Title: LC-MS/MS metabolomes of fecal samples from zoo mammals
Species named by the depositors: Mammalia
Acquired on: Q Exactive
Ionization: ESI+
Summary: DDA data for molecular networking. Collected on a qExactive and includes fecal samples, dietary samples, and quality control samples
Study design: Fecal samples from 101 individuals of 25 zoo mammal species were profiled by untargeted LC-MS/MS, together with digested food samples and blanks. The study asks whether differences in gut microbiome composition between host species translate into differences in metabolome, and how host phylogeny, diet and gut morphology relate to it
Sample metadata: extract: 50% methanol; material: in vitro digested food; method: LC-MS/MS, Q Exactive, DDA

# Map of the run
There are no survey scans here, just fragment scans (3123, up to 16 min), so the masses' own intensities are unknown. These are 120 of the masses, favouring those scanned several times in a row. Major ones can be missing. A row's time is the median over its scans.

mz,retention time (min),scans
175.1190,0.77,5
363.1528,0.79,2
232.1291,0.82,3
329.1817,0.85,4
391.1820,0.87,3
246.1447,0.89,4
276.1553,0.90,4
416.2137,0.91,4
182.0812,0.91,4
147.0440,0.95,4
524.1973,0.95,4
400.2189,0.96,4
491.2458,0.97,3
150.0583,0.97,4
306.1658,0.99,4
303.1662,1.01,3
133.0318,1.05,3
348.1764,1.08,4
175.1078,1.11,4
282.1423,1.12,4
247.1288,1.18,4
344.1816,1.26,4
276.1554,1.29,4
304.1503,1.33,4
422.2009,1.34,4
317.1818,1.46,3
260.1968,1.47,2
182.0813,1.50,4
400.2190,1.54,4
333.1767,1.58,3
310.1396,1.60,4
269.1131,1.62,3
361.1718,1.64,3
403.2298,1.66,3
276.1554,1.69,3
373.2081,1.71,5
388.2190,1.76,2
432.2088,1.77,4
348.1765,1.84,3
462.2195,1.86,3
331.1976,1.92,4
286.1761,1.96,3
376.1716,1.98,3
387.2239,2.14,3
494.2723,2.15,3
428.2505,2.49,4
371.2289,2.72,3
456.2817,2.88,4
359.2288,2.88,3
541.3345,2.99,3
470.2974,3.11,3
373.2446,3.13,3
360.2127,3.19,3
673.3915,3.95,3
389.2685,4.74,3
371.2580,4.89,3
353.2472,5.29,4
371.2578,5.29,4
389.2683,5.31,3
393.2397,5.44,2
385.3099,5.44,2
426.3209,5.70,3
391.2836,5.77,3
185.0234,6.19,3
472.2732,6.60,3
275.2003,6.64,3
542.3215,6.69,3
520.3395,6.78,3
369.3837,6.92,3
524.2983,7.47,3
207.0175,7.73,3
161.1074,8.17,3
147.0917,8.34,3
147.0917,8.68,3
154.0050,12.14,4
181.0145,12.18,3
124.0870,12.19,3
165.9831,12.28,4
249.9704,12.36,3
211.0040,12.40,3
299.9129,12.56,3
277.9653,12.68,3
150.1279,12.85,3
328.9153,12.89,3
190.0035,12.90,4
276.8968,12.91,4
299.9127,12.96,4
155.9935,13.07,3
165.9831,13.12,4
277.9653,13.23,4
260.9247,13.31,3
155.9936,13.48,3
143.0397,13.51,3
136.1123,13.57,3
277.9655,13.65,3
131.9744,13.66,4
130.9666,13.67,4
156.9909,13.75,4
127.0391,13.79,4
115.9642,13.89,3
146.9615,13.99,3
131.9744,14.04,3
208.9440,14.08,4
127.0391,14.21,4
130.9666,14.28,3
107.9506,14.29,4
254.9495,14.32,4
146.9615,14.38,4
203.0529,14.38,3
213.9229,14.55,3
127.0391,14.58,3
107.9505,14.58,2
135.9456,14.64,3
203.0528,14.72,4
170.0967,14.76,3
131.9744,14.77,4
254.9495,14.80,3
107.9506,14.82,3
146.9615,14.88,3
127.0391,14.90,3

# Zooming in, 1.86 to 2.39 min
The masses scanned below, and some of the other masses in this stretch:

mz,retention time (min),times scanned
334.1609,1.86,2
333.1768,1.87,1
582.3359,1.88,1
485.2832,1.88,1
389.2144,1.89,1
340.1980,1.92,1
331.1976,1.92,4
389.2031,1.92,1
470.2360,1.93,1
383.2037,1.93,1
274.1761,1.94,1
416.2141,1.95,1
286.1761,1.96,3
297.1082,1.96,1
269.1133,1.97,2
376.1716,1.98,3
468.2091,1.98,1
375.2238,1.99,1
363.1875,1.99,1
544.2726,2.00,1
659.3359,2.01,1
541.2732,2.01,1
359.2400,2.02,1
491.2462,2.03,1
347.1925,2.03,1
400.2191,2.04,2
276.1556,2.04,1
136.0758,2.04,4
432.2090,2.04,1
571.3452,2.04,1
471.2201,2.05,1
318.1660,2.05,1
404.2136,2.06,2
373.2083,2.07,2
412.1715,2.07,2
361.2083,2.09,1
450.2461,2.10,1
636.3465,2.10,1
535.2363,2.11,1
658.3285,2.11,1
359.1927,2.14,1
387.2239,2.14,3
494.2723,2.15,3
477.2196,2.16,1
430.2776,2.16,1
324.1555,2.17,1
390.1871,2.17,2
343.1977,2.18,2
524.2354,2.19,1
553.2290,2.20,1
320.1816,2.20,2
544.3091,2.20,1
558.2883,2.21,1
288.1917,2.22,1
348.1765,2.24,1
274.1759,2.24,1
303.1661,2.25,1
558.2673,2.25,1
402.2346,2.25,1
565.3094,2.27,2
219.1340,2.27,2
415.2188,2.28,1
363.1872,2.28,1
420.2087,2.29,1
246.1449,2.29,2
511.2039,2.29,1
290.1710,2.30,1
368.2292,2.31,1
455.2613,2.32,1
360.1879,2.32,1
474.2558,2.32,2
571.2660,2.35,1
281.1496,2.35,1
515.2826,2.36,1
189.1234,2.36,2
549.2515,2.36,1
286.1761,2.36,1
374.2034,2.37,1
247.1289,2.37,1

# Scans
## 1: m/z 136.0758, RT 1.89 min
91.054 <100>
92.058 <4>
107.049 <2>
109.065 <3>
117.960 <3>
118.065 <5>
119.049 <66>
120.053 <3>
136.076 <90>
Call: The ion is C8H10NO+.
Peak assignments:
- 136.076 = precursor
- 119.049 = C8H7O+ (NH3 lost)
- 118.065 = C8H8N+ (H2O lost)
- 91.054 = C7H7+ (CH3NO lost)

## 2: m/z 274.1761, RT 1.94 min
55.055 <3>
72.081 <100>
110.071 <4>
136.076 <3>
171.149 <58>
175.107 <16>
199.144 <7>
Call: Tentatively Val-Val-Gly, CC(C)C(N)C(=O)NC(C(=O)NCC(=O)O)C(C)C or a related isomer (C12H23N3O4, [M+H]+).
Peak assignments:
- 199.144 = C10H19N2O2+ (C2H5NO2 lost)
- 175.107 = C7H15N2O3+ (C5H9NO lost)
- 171.149 = C9H19N2O+
- 110.071 = C5H8N3+
- 72.081 = C4H10N+

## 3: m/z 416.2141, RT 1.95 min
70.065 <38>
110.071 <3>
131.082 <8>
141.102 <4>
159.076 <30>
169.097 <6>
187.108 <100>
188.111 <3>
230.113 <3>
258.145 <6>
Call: Likely formula C17H29N5O7 ([M+H]+, ion C17H30N5O7+). Class: Polypeptides.
Peak assignments:
- 258.145 = C11H20N3O4+
- 187.108 = C8H15N2O3+
- 169.097 = C8H13N2O2+
- 159.076 = C6H11N2O3+
- 141.102 = C7H13N2O+
- 131.082 = C5H11N2O2+
- 70.065 = C4H8N+

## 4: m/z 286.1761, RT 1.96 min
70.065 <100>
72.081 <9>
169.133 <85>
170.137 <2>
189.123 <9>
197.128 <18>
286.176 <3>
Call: Tentatively Pro-Val-Ala, CC(NC(=O)C(NC(=O)C1CCCN1)C(C)C)C(=O)O or a related isomer (C13H23N3O4, [M+H]+). Class: Carboxylic acids and derivatives.
Peak assignments:
- 286.176 = precursor
- 197.128 = C10H17N2O2+ (C3H7NO2 lost)
- 189.123 = C8H17N2O3+ (C5H7NO lost)
- 169.133 = C9H17N2O+
- 72.081 = C4H10N+
- 70.065 = C4H8N+

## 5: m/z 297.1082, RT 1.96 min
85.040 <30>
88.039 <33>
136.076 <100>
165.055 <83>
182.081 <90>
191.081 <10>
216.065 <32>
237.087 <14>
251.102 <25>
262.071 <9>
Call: Likely Aspartyltyrosine, NC(CC(=O)O)C(=O)NC(Cc1ccc(O)cc1)C(=O)O or a close isomer (C13H16N2O6, [M+H]+). Class: Carboxylic acids and derivatives.
Peak assignments:
- 262.071 = C13H12NO5+ (H2O + NH3 lost)
- 251.102 = C12H15N2O4+ (CH2O2 lost)
- 237.087 = C11H13N2O4+ (C2H4O2 lost)
- 216.065 = C12H10NO3+
- 191.081 = C10H11N2O2+
- 182.081 = C9H12NO3+
- 165.055 = C9H9O3+
- 136.076 = C8H10NO+
- 88.039 = C3H6NO2+
- 85.040 = C3H5N2O+

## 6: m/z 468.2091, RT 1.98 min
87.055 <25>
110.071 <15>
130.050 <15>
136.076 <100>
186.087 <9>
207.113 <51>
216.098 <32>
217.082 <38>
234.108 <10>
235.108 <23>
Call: Likely formula C20H29N5O8 ([M+H]+, ion C20H30N5O8+).
Peak assignments:
- 235.108 = C12H15N2O3+
- 234.108 = C8H16N3O5+
- 217.082 = C8H13N2O5+
- 216.098 = C8H14N3O4+
- 207.113 = C11H15N2O2+
- 186.087 = C7H12N3O3+
- 136.076 = C8H10NO+
- 130.050 = C5H8NO3+
- 110.071 = C5H8N3+
- 87.055 = C3H7N2O+

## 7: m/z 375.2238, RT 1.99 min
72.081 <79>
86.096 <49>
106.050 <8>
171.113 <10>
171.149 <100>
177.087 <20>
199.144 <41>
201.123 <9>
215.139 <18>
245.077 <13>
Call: Likely formula C16H30N4O6 ([M+H]+, ion C16H31N4O6+). Class: Polypeptides.
Peak assignments:
- 245.077 = C9H13N2O6+
- 215.139 = C10H19N2O3+
- 201.123 = C9H17N2O3+
- 199.144 = C10H19N2O2+
- 177.087 = C6H13N2O4+
- 171.149 = C9H19N2O+
- 171.113 = C8H15N2O2+
- 106.050 = C3H8NO3+
- 86.096 = C5H12N+
- 72.081 = C4H10N+
Candidates for C16H30N4O6 [M+H]+, with the chance of each:
- CC(NC(=O)C(NC(=O)C(N)C(C)C)C(C)C)C(=O)NC(CO)C(=O)O (in silico), p=0.20
- not listed, p=0.80

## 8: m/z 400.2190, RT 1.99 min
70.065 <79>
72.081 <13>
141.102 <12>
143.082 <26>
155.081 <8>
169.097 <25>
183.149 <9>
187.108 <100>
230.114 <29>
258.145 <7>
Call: Likely formula C17H29N5O6 ([M+H]+, ion C17H30N5O6+). Class: Polypeptides.
Peak assignments:
- 258.145 = C11H20N3O4+
- 230.114 = C9H16N3O4+
- 187.108 = C8H15N2O3+
- 183.149 = C10H19N2O+
- 169.097 = C8H13N2O2+
- 155.081 = C7H11N2O2+
- 143.082 = C6H11N2O2+
- 141.102 = C7H13N2O+
- 72.081 = C4H10N+
- 70.065 = C4H8N+
Candidates for C17H29N5O6 [M+H]+, with the chance of each:
- CC(N)C(=O)NC(C)C(=O)NC(C)C(=O)N1CCCC1C(=O)NC(C)C(=O)O, p=0.50
- not listed, p=0.50

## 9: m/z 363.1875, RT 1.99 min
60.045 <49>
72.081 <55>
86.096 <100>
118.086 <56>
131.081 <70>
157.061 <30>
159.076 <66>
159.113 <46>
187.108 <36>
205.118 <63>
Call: Likely formula C14H26N4O7 ([M+H]+, ion C14H27N4O7+).
Peak assignments:
- 205.118 = C8H17N2O4+
- 187.108 = C8H15N2O3+
- 159.113 = C7H15N2O2+
- 159.076 = C6H11N2O3+
- 157.061 = C6H9N2O3+
- 131.081 = C5H11N2O2+
- 118.086 = C5H12NO2+
- 86.096 = C5H12N+
- 72.081 = C4H10N+
- 60.045 = C2H6NO+

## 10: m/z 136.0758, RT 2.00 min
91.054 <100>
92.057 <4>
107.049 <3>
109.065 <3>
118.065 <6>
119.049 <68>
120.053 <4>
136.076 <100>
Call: The ion is C8H10NO+. May be an in-source fragment.
Peak assignments:
- 136.076 = precursor
- 119.049 = C8H7O+ (NH3 lost)
- 118.065 = C8H8N+ (H2O lost)
- 91.054 = C7H7+ (CH3NO lost)

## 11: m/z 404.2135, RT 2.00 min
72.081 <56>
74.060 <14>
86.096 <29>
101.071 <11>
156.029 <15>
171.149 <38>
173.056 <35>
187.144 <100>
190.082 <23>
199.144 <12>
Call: Likely formula C16H29N5O7 ([M+H]+, ion C16H30N5O7+). Class: Polypeptides.
Peak assignments:
- 199.144 = C10H19N2O2+
- 190.082 = C6H12N3O4+
- 187.144 = C9H19N2O2+
- 173.056 = C6H9N2O4+
- 171.149 = C9H19N2O+
- 156.029 = C6H6NO4+
- 101.071 = C4H9N2O+
- 86.096 = C5H12N+
- 74.060 = C3H8NO+
- 72.081 = C4H10N+

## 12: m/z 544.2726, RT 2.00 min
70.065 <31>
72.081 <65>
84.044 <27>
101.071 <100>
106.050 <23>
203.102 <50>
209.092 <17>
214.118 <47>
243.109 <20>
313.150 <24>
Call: Best ion formula, uncertain: C22H38N7O9+. Another ion of the same compound would help confirm this.
Peak assignments:
- 243.109 = C9H15N4O4+
- 214.118 = C9H16N3O3+
- 209.092 = C10H13N2O3+
- 203.102 = C8H15N2O4+
- 106.050 = C3H8NO3+
- 101.071 = C4H9N2O+
- 84.044 = C4H6NO+
- 72.081 = C4H10N+
- 70.065 = C4H8N+

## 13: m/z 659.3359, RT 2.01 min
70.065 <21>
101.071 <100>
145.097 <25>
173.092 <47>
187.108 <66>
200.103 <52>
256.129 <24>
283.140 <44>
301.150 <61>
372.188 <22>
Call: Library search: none. Formula: undetermined. Fragments with one fitting formula: 173.092 C7H13N2O3+, 145.097 C6H13N2O2+, 101.071 C4H9N2O+, 70.065 C4H8N+. Commonly read as 70.065 (proline immonium), though other structures fit.

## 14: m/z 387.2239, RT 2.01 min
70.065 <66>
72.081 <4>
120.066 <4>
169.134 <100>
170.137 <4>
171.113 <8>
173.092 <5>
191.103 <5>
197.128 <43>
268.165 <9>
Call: Likely formula C17H30N4O6 ([M+H]+, ion C17H31N4O6+). Class: Polypeptides.
Peak assignments:
- 268.165 = C13H22N3O3+
- 197.128 = C10H17N2O2+
- 191.103 = C7H15N2O4+
- 173.092 = C7H13N2O3+
- 171.113 = C8H15N2O2+
- 169.134 = C9H17N2O+
- 120.066 = C4H10NO3+
- 72.081 = C4H10N+
- 70.065 = C4H8N+
Candidates for C17H30N4O6 [M+H]+, with the chance of each:
- CC(NC(=O)C(NC(=O)C1CCCN1)C(C)C)C(=O)NC(C(=O)O)C(C)O (in silico), p=0.14
- not listed, p=0.86

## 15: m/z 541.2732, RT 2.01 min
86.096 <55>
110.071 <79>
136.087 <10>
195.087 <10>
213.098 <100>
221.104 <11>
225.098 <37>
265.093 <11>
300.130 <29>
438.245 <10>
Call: Likely formula C22H36N8O8 ([M+H]+, ion C22H37N8O8+).
Peak assignments:
- 438.245 = C19H32N7O5+
- 300.130 = C11H18N5O5+
- 225.098 = C9H13N4O3+
- 221.104 = C10H13N4O2+
- 213.098 = C8H13N4O3+
- 195.087 = C8H11N4O2+
- 136.087 = C7H10N3+
- 110.071 = C5H8N3+
- 86.096 = C5H12N+
Candidates for C22H36N8O8 [M+H]+, with the chance of each:
- CC(C)CC(N)C(=O)NC(CCC(N)=O)C(=O)NC(Cc1cnc[nH]1)C(=O)NC(CO)C(=O)NCC(=O)O (in silico), p=0.09
- CCC(C)C(NC(=O)C(CCC(N)=O)NC(=O)C(N)CO)C(=O)NC(Cc1cnc[nH]1)C(=O)NCC(=O)O (in silico), p=0.03
- not listed, p=0.88

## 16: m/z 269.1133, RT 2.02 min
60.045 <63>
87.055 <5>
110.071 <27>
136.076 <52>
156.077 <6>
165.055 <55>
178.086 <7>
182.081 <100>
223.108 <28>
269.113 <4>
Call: [M+H]+, C12H16N2O5, NC(CO)C(=O)NC(Cc1ccc(O)cc1)C(=O)O, Ser-Tyr [level 2]. (Carboxylic acids and derivatives).
Peak assignments:
- 269.113 = precursor
- 223.108 = C11H15N2O3+ (CH2O2 lost)
- 182.081 = C9H12NO3+ (*NC(Cc1ccc(O)cc1)C(=O)O)
- 178.086 = C10H12NO2+ (C2H5NO3 lost)
- 165.055 = C9H9O3+ (*C(Cc1ccc(O)cc1)C(=O)O)
- 136.076 = C8H10NO+ tyrosine immonium
- 87.055 = C3H7N2O+
- 60.045 = C2H6NO+

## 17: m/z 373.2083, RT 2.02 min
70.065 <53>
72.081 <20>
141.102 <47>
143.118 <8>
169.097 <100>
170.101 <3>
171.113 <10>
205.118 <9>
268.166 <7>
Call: The ion is C16H29N4O6+. Class: Polypeptides.
Peak assignments:
- 268.166 = C13H22N3O3+
- 205.118 = C8H17N2O4+
- 171.113 = C8H15N2O2+
- 169.097 = C8H13N2O2+
- 143.118 = C7H15N2O+
- 141.102 = C7H13N2O+
- 72.081 = C4H10N+
- 70.065 = C4H8N+

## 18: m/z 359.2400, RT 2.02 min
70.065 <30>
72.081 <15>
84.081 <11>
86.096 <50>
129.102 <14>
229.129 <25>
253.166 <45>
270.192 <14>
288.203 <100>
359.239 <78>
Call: Likely formula C15H30N6O4 ([M+H]+, ion C15H31N6O4+). Class: Polypeptides.
Peak assignments:
- 359.239 = precursor
- 288.203 = C12H26N5O3+ (C3H5NO lost)
- 270.192 = C12H24N5O2+ (C3H7NO2 lost)
- 253.166 = C12H21N4O2+
- 229.129 = C9H17N4O3+
- 129.102 = C6H13N2O+
- 86.096 = C5H12N+
- 84.081 = C5H10N+
- 72.081 = C4H10N+
- 70.065 = C4H8N+

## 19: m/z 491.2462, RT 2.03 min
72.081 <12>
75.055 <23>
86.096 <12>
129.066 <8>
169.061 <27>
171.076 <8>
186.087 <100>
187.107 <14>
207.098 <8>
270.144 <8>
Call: Likely formula C19H34N6O9 ([M+H]+, ion C19H35N6O9+). A better scan would help confirm this.
Peak assignments:
- 270.144 = C12H20N3O4+
- 207.098 = C7H15N2O5+
- 187.107 = C8H15N2O3+
- 186.087 = C7H12N3O3+
- 171.076 = C7H11N2O3+
- 169.061 = C7H9N2O3+
- 129.066 = C5H9N2O2+
- 86.096 = C5H12N+
- 75.055 = C2H7N2O+
- 72.081 = C4H10N+

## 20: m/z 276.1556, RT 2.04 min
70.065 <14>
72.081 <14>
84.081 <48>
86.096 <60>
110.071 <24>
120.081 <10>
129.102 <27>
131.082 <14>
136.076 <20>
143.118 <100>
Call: Likely formula C11H21N3O5 ([M+H]+, ion C11H22N3O5+). Class: Polypeptides.
Peak assignments:
- 143.118 = C7H15N2O+
- 136.076 = C8H10NO+
- 131.082 = C5H11N2O2+
- 129.102 = C6H13N2O+
- 120.081 = C8H10N+
- 110.071 = C5H8N3+
- 86.096 = C5H12N+
- 84.081 = C5H10N+
- 72.081 = C4H10N+
- 70.065 = C4H8N+
Candidates for C11H21N3O5 [M+H]+, with the chance of each:
- Gly-Leu-Ser, CC(C)CC(NC(=O)CN)C(=O)NC(CO)C(=O)O, p=0.15
- not listed, p=0.85

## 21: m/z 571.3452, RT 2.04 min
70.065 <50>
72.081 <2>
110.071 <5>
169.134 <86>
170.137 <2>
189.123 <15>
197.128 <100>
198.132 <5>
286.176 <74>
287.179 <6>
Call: Elutes with scan 4, and the two masses fit one molecule, C13H23N3O4, as [M+H]+ there and [2M+H]+ here. That would make the ion C26H47N6O8+.
Peak assignments:
- 286.176 = C13H24N3O4+
- 197.128 = C10H17N2O2+
- 189.123 = C8H17N2O3+
- 169.134 = C9H17N2O+
- 110.071 = C5H8N3+
- 70.065 = C4H8N+

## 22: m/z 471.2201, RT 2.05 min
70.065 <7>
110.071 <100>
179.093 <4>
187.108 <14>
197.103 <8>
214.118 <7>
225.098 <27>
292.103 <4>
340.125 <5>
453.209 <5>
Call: Likely formula C19H30N6O8 ([M+H]+, ion C19H31N6O8+). Class: Polypeptides.
Peak assignments:
- 453.209 = C19H29N6O7+ (H2O lost)
- 340.125 = C13H18N5O6+
- 225.098 = C9H13N4O3+
- 214.118 = C9H16N3O3+
- 197.103 = C8H13N4O2+
- 187.108 = C8H15N2O3+
- 179.093 = C8H11N4O+
- 110.071 = C5H8N3+
- 70.065 = C4H8N+

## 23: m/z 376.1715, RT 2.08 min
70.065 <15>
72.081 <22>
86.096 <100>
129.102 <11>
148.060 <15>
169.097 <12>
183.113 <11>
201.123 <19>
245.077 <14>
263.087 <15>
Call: Likely formula C15H25N3O8 ([M+H]+, ion C15H26N3O8+).
Peak assignments:
- 263.087 = C9H15N2O7+
- 245.077 = C9H13N2O6+
- 201.123 = C9H17N2O3+
- 183.113 = C9H15N2O2+
- 169.097 = C8H13N2O2+
- 148.060 = C5H10NO4+
- 129.102 = C6H13N2O+
- 86.096 = C5H12N+
- 72.081 = C4H10N+
- 70.065 = C4H8N+
Candidates for C15H25N3O8 [M+H]+, with the chance of each:
- Leu-Asp-Glu, CC(C)CC(N)C(=O)NC(CC(=O)O)C(=O)NC(CCC(=O)O)C(=O)O, p=0.22
- Asp-Ile-Glu, CCC(C)C(NC(=O)C(N)CC(=O)O)C(=O)NC(CCC(=O)O)C(=O)O, p=0.07
- Ile-Asp-Glu, CCC(C)C(N)C(=O)NC(CC(=O)O)C(=O)NC(CCC(=O)O)C(=O)O, p=0.06
- Asp-Leu-Glu, CC(C)CC(NC(=O)C(N)CC(=O)O)C(=O)NC(CCC(=O)O)C(=O)O, p=0.03
- Leu-Glu-Asp, CC(C)CC(N)C(=O)NC(CCC(=O)O)C(=O)NC(CC(=O)O)C(=O)O, p=0.03
- not listed, p=0.59

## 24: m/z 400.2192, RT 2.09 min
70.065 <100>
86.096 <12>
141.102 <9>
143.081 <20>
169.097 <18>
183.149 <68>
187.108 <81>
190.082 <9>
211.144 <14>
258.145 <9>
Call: Likely formula C17H29N5O6 ([M+H]+, ion C17H30N5O6+). Class: Polypeptides.
Peak assignments:
- 258.145 = C11H20N3O4+
- 211.144 = C11H19N2O2+
- 190.082 = C6H12N3O4+
- 187.108 = C8H15N2O3+
- 183.149 = C10H19N2O+
- 169.097 = C8H13N2O2+
- 143.081 = C6H11N2O2+
- 141.102 = C7H13N2O+
- 86.096 = C5H12N+
- 70.065 = C4H8N+
Candidates for C17H29N5O6 [M+H]+, with the chance of each:
- CC(N)C(=O)NC(C)C(=O)NC(C)C(=O)N1CCCC1C(=O)NC(C)C(=O)O, p=0.50
- not listed, p=0.50

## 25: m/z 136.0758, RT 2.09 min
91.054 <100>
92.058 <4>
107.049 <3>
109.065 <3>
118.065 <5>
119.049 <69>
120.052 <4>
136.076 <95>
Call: The ion is C8H10NO+. May be an in-source fragment.
Peak assignments:
- 136.076 = precursor
- 119.049 = C8H7O+ (NH3 lost)
- 118.065 = C8H8N+ (H2O lost)
- 91.054 = C7H7+ (CH3NO lost)

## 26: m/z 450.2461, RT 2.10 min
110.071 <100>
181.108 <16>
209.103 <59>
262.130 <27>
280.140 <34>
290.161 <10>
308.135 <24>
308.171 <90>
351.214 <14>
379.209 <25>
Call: Likely formula C20H31N7O5 ([M+H]+, ion C20H32N7O5+). Class: Carboxylic acids and derivatives.
Peak assignments:
- 379.209 = C17H27N6O4+ (C3H5NO lost)
- 351.214 = C16H27N6O3+ (C4H5NO2 lost)
- 308.171 = C14H22N5O3+
- 308.135 = C13H18N5O4+
- 290.161 = C14H20N5O2+
- 280.140 = C12H18N5O3+
- 262.130 = C12H16N5O2+
- 209.103 = C9H13N4O2+
- 181.108 = C8H13N4O+
- 110.071 = C5H8N3+
Candidates for C20H31N7O5 [M+H]+, with the chance of each:
- CC1NC(=O)C(C)NC(=O)C(C(C)C)NC(=O)C(C)NC(=O)C(Cc2cnc[nH]2)NC1=O (in silico), p=0.06
- CC1NC(=O)C(C)NC(=O)C(Cc2cnc[nH]2)NC(=O)C(C)NC(=O)C(C(C)C)NC1=O (in silico), p=0.06
- not listed, p=0.88

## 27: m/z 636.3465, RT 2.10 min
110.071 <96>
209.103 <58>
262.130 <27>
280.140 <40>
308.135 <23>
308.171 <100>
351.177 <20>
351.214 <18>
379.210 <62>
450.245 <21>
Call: Best ion formula, uncertain: C28H46N9O8+.
Peak assignments:
- 450.245 = C20H32N7O5+
- 351.214 = C16H27N6O3+
- 308.171 = C14H22N5O3+
- 308.135 = C13H18N5O4+
- 280.140 = C12H18N5O3+
- 262.130 = C12H16N5O2+
- 209.103 = C9H13N4O2+
- 110.071 = C5H8N3+

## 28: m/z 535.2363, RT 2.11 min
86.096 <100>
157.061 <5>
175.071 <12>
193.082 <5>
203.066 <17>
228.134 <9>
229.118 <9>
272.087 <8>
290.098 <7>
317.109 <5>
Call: Likely formula C20H34N6O11 ([M+H]+, ion C20H35N6O11+). Class: Polypeptides.
Peak assignments:
- 317.109 = C11H17N4O7+
- 290.098 = C10H16N3O7+
- 272.087 = C10H14N3O6+
- 229.118 = C10H17N2O4+
- 228.134 = C10H18N3O3+
- 203.066 = C7H11N2O5+
- 193.082 = C6H13N2O5+
- 175.071 = C6H11N2O4+
- 157.061 = C6H9N2O3+
- 86.096 = C5H12N+

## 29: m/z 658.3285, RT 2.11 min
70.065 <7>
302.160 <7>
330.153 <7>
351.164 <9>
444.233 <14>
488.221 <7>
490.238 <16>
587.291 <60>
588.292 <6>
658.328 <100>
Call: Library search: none. Formula: undetermined. Fragments with one fitting formula: 70.065 C4H8N+.

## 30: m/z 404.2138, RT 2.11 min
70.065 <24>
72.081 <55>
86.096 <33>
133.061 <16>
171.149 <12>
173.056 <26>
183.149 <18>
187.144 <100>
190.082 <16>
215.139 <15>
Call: Likely formula C16H29N5O7 ([M+H]+, ion C16H30N5O7+). Class: Polypeptides.
Peak assignments:
- 215.139 = C10H19N2O3+
- 190.082 = C6H12N3O4+
- 187.144 = C9H19N2O2+
- 183.149 = C10H19N2O+
- 173.056 = C6H9N2O4+
- 171.149 = C9H19N2O+
- 133.061 = C4H9N2O3+
- 86.096 = C5H12N+
- 72.081 = C4H10N+
- 70.065 = C4H8N+

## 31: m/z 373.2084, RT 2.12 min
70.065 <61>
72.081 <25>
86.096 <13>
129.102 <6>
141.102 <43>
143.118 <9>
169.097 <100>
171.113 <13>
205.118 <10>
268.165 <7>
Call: The ion is C16H29N4O6+. Class: Polypeptides.
Peak assignments:
- 268.165 = C13H22N3O3+
- 205.118 = C8H17N2O4+
- 171.113 = C8H15N2O2+
- 169.097 = C8H13N2O2+
- 143.118 = C7H15N2O+
- 141.102 = C7H13N2O+
- 129.102 = C6H13N2O+
- 86.096 = C5H12N+
- 72.081 = C4H10N+
- 70.065 = C4H8N+

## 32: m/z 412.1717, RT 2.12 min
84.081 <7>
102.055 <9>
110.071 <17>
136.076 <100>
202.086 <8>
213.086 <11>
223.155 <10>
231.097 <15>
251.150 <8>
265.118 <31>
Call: Tentatively Tyr-Glu-Thr, CC(O)C(NC(=O)C(CCC(=O)O)NC(=O)C(N)Cc1ccc(O)cc1)C(=O)O or a related isomer (C18H25N3O8, [M+H]+).
Peak assignments:
- 265.118 = C13H17N2O4+
- 231.097 = C9H15N2O5+
- 202.086 = C12H12NO2+
- 136.076 = C8H10NO+
- 110.071 = C5H8N3+
- 102.055 = C4H8NO2+
- 84.081 = C5H10N+
Candidates for C18H25N3O8 [M+H]+, with the chance of each:
- Tyr-Glu-Thr, CC(O)C(NC(=O)C(CCC(=O)O)NC(=O)C(N)Cc1ccc(O)cc1)C(=O)O, p=0.33
- not listed, p=0.67

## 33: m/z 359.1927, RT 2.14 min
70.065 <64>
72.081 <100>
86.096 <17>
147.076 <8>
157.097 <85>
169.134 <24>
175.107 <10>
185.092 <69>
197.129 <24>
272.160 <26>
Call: Likely formula C15H26N4O6 ([M+H]+, ion C15H27N4O6+).
Peak assignments:
- 272.160 = C12H22N3O4+ (C3H5NO2 lost)
- 197.129 = C10H17N2O2+
- 185.092 = C8H13N2O3+
- 175.107 = C7H15N2O3+
- 169.134 = C9H17N2O+
- 157.097 = C7H13N2O2+
- 147.076 = C5H11N2O3+
- 86.096 = C5H12N+
- 72.081 = C4H10N+
- 70.065 = C4H8N+
Candidates for C15H26N4O6 [M+H]+, with the chance of each:
- CC(C)C(NC(=O)C1CCCN1C(=O)C(N)CO)C(=O)NCC(=O)O (in silico), p=0.11
- not listed, p=0.89

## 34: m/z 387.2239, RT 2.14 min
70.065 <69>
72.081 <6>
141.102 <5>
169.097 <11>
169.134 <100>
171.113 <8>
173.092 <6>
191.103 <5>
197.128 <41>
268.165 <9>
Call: Likely formula C17H30N4O6 ([M+H]+, ion C17H31N4O6+). Class: Polypeptides.
Peak assignments:
- 268.165 = C13H22N3O3+
- 197.128 = C10H17N2O2+
- 191.103 = C7H15N2O4+
- 173.092 = C7H13N2O3+
- 171.113 = C8H15N2O2+
- 169.134 = C9H17N2O+
- 169.097 = C8H13N2O2+
- 141.102 = C7H13N2O+
- 72.081 = C4H10N+
- 70.065 = C4H8N+
Candidates for C17H30N4O6 [M+H]+, with the chance of each:
- CC(NC(=O)C(NC(=O)C1CCCN1)C(C)C)C(=O)NC(C(=O)O)C(C)O (in silico), p=0.14
- not listed, p=0.86

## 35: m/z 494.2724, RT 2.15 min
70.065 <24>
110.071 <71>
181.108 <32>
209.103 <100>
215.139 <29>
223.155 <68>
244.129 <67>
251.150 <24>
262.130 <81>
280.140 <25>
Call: Likely formula C22H35N7O6 ([M+H]+, ion C22H36N7O6+). Class: Polypeptides.
Peak assignments:
- 280.140 = C12H18N5O3+
- 262.130 = C12H16N5O2+
- 251.150 = C12H19N4O2+
- 244.129 = C10H18N3O4+
- 223.155 = C11H19N4O+
- 215.139 = C10H19N2O3+
- 209.103 = C9H13N4O2+
- 181.108 = C8H13N4O+
- 110.071 = C5H8N3+
- 70.065 = C4H8N+

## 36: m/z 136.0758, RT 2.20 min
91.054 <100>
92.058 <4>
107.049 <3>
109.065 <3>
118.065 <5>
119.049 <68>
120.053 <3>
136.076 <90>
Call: The ion is C8H10NO+.
Peak assignments:
- 136.076 = precursor
- 119.049 = C8H7O+ (NH3 lost)
- 118.065 = C8H8N+ (H2O lost)
- 91.054 = C7H7+ (CH3NO lost)

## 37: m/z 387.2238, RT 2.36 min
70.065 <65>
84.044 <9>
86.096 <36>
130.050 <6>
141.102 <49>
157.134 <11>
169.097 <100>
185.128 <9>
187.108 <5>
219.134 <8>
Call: Likely formula C17H30N4O6 ([M+H]+, ion C17H31N4O6+). Class: Polypeptides.
Peak assignments:
- 219.134 = C9H19N2O4+
- 187.108 = C8H15N2O3+
- 185.128 = C9H17N2O2+
- 169.097 = C8H13N2O2+
- 157.134 = C8H17N2O+
- 141.102 = C7H13N2O+
- 130.050 = C5H8NO3+
- 86.096 = C5H12N+
- 84.044 = C4H6NO+
- 70.065 = C4H8N+

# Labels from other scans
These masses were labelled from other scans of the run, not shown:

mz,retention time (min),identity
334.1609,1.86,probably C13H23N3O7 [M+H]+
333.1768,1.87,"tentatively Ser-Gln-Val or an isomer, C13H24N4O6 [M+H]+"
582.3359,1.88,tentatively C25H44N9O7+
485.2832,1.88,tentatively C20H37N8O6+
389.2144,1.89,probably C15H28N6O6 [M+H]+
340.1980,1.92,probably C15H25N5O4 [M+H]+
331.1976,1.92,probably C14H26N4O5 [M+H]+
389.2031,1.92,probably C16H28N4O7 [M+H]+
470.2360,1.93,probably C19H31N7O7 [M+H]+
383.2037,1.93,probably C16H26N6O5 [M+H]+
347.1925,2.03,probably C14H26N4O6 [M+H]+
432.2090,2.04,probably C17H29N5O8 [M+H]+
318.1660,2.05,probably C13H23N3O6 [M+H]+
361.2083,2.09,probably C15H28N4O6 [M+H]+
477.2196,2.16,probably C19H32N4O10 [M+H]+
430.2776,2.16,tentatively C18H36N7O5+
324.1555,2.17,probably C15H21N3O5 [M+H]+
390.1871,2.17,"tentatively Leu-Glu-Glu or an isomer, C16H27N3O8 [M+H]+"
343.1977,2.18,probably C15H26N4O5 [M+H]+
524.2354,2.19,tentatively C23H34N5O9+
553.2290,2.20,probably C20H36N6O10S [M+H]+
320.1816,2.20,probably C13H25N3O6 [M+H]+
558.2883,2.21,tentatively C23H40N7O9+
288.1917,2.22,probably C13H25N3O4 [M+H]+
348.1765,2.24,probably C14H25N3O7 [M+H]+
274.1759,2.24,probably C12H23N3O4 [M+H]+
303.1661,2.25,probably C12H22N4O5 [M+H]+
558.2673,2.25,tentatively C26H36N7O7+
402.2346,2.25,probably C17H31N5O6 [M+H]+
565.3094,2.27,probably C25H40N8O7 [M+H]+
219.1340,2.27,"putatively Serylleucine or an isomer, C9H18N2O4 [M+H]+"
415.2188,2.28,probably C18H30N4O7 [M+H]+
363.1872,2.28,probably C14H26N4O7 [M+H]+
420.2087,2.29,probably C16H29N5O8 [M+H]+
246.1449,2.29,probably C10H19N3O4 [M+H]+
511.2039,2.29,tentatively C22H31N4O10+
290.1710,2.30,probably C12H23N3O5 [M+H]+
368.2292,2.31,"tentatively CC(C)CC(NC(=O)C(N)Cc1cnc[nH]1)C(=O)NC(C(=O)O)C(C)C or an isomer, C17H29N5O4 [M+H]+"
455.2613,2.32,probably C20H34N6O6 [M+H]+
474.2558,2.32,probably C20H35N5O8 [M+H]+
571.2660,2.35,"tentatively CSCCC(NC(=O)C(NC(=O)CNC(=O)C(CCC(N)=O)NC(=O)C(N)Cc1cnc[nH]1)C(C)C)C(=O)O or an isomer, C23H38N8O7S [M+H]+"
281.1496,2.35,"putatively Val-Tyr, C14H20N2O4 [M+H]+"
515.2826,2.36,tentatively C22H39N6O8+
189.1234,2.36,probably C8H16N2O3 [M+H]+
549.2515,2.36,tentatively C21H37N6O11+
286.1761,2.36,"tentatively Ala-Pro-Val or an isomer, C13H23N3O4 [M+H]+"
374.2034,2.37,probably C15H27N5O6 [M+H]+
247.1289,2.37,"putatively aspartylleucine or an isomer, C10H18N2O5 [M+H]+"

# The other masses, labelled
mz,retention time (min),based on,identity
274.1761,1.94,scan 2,"tentatively Val-Val-Gly or an isomer, C12H23N3O4 [M+H]+"
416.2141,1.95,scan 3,probably C17H29N5O7 [M+H]+
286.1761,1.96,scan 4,"tentatively Pro-Val-Ala or an isomer, C13H23N3O4 [M+H]+"
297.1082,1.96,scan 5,"likely Aspartyltyrosine or an isomer, C13H16N2O6 [M+H]+"
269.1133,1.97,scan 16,"putatively Ser-Tyr, C12H16N2O5 [M+H]+"
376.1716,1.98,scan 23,probably C15H25N3O8 [M+H]+
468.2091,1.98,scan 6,probably C20H29N5O8 [M+H]+
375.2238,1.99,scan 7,probably C16H30N4O6 [M+H]+
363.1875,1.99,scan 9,probably C14H26N4O7 [M+H]+
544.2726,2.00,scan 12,tentatively C22H38N7O9+
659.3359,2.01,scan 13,unassigned
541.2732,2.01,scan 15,probably C22H36N8O8 [M+H]+
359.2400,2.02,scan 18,probably C15H30N6O4 [M+H]+
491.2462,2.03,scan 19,probably C19H34N6O9 [M+H]+
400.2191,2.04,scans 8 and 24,probably C17H29N5O6 [M+H]+
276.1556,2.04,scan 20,probably C11H21N3O5 [M+H]+
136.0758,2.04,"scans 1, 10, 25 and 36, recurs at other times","C8H10NO+ (perhaps background, or a peak's tail)"
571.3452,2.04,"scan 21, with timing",probably [2M+H]+ of the molecule that gives 286.1761 (tentatively Pro-Val-Ala or an isomer)
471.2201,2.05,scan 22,probably C19H30N6O8 [M+H]+
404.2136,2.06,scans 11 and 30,probably C16H29N5O7 [M+H]+
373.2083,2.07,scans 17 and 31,C16H29N4O6+
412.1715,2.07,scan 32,"tentatively Tyr-Glu-Thr or an isomer, C18H25N3O8 [M+H]+"
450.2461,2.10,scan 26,probably C20H31N7O5 [M+H]+
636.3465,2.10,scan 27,tentatively C28H46N9O8+
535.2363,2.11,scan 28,probably C20H34N6O11 [M+H]+
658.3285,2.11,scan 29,unassigned
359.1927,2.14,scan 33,probably C15H26N4O6 [M+H]+
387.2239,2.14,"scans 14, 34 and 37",probably C17H30N4O6 [M+H]+
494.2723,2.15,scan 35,probably C22H35N7O6 [M+H]+
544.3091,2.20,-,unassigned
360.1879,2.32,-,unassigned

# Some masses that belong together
- At 1.96 min, 2 masses probably come from one molecule, tentatively Pro-Val-Ala or an isomer (C13H23N3O4): 286.1761 [M+H]+ and 571.3452 [2M+H]+.